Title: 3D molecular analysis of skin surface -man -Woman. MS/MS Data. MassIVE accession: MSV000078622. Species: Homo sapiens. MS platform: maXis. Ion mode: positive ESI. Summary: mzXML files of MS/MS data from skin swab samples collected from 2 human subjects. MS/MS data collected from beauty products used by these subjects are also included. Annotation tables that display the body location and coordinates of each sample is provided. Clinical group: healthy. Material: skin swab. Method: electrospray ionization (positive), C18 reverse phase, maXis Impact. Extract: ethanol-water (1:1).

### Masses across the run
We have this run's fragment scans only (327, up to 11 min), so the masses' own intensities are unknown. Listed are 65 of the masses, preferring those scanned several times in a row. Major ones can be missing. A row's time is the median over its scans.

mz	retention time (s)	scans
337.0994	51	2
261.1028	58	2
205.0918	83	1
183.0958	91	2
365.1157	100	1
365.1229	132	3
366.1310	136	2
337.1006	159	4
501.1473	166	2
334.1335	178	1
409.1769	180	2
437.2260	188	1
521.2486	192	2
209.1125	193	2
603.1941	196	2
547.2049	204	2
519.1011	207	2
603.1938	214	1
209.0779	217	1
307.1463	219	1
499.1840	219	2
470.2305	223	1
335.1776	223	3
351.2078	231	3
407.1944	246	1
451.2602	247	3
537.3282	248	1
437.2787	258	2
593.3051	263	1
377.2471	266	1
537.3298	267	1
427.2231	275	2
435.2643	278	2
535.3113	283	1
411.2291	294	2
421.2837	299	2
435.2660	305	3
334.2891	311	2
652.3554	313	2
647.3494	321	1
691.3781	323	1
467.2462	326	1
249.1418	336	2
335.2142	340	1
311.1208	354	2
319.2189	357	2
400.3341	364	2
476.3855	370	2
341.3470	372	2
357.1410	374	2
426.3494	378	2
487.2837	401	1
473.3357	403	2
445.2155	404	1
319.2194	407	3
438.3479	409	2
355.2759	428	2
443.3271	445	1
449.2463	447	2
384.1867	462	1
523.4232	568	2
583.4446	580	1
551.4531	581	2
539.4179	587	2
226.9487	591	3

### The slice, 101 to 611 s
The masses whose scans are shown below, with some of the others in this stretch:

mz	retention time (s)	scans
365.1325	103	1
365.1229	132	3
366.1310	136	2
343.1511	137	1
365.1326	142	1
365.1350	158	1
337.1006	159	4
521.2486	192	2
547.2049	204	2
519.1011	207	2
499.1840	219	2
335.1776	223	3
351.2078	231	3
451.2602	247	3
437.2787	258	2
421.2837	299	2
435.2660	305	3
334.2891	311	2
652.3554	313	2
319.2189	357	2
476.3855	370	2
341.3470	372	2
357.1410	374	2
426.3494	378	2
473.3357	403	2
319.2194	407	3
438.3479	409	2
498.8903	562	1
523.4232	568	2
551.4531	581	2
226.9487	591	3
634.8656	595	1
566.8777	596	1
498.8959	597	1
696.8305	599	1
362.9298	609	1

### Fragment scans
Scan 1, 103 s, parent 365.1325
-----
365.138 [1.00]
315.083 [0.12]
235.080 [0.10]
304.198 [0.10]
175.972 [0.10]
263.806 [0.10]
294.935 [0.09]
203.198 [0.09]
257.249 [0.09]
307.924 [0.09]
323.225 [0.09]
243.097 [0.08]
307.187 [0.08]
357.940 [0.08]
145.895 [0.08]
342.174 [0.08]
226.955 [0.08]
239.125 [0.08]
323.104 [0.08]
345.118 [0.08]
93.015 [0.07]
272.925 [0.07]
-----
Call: Ion formula probably C20H22NaO5+. Another ion of the same compound would help confirm this.

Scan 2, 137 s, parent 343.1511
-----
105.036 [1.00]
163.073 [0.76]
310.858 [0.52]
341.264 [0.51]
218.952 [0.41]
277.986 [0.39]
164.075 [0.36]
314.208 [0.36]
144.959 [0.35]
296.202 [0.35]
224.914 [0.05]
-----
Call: Ion formula probably C20H23O5+. Some main peaks are unassigned, so the spectrum may be mixed.

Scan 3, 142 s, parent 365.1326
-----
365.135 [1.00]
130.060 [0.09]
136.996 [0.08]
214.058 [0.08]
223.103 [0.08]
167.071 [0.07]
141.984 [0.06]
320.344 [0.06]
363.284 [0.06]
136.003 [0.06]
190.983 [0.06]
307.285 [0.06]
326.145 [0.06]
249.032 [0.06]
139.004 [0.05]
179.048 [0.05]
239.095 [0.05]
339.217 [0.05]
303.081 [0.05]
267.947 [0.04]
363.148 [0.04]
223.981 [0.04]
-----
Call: Ion formula probably C20H22NaO5+. Another ion of the same compound would help confirm this.

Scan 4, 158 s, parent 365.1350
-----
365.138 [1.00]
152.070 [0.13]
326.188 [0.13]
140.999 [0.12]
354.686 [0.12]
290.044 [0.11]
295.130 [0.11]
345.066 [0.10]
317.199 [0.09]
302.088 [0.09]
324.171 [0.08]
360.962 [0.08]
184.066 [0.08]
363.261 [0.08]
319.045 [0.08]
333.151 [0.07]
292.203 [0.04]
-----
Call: Composition C20H22NaO5+; not identified further. Another ion of the same compound would help confirm this.

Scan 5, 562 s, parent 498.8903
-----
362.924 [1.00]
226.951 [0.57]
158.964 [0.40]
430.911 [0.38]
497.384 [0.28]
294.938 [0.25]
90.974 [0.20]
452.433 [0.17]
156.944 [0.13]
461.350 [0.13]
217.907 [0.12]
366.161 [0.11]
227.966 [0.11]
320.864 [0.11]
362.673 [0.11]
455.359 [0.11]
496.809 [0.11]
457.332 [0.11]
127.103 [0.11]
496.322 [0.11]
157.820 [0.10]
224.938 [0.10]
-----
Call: Reads as inorganic or metal-containing ion.

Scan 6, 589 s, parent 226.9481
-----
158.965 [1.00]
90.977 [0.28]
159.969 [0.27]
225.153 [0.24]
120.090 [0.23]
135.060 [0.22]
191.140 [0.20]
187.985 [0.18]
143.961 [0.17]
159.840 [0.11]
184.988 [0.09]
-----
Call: Reads as inorganic or metal-containing ion.

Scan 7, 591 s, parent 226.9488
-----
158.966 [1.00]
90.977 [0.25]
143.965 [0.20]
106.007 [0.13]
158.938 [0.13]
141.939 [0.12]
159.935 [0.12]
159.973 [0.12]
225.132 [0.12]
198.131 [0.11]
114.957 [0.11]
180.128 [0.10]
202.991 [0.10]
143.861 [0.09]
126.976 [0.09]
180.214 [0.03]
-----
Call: Reads as salt cluster ion.

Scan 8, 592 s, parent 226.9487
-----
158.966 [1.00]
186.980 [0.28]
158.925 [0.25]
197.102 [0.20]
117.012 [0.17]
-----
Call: Reads as salt cluster ion.

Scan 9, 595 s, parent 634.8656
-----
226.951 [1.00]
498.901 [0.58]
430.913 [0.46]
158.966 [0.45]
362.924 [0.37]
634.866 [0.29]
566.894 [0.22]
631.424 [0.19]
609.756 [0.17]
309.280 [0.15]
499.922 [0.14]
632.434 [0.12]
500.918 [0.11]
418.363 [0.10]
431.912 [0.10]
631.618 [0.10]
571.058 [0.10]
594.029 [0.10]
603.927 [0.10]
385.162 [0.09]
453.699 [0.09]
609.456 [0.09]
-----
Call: Reads as inorganic or metal-containing ion.

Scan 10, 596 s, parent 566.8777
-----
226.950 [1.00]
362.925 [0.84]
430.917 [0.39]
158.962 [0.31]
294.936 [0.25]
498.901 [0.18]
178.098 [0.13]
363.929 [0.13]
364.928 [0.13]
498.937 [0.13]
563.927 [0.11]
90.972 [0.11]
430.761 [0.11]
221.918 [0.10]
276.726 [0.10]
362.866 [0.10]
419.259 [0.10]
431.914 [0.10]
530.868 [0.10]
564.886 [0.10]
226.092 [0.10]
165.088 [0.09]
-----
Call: Reads as inorganic or metal-containing ion.

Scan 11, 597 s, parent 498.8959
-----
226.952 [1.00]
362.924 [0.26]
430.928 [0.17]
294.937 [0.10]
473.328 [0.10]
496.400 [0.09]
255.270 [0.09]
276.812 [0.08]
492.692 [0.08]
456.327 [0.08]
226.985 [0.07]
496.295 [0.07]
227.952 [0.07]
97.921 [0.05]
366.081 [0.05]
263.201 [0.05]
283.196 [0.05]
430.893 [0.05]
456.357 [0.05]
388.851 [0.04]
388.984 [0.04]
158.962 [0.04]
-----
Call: Reads as inorganic or metal-containing ion.

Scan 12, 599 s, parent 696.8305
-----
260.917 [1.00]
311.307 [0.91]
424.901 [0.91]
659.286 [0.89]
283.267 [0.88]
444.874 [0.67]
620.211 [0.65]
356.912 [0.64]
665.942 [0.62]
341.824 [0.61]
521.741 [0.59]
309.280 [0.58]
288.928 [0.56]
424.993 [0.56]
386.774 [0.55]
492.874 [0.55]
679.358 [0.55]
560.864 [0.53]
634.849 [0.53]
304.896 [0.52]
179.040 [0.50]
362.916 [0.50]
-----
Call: Reads as inorganic or metal-containing ion.

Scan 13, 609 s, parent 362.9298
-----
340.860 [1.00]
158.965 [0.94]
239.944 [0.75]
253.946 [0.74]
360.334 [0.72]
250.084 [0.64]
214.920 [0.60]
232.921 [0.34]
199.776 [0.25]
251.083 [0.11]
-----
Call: Reads as salt cluster ion.

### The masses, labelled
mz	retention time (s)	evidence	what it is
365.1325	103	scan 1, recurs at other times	tentatively C20H22NaO5+ (perhaps background, or a peak's tail)
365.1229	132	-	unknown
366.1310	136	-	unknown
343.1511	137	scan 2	tentatively C20H23O5+ (the spectrum may be mixed)
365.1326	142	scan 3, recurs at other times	tentatively C20H22NaO5+ (perhaps background, or a peak's tail)
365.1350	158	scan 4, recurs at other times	probably C20H22NaO5+ (perhaps background, or a peak's tail)
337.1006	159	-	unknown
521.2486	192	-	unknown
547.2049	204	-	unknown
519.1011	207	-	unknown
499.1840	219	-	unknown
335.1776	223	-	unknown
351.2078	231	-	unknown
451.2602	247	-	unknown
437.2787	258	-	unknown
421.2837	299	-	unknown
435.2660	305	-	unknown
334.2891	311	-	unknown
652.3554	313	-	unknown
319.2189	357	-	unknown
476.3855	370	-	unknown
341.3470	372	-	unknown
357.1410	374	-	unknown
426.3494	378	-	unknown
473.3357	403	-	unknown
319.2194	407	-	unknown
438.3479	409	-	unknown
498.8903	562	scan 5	probably an inorganic or metal-containing ion
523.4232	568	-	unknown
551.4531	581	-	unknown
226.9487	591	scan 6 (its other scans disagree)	probably an inorganic or metal-containing ion
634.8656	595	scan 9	probably an inorganic or metal-containing ion
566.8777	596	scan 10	probably an inorganic or metal-containing ion
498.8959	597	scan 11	probably an inorganic or metal-containing ion
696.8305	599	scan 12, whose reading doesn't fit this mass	unknown
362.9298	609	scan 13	probably a salt cluster ion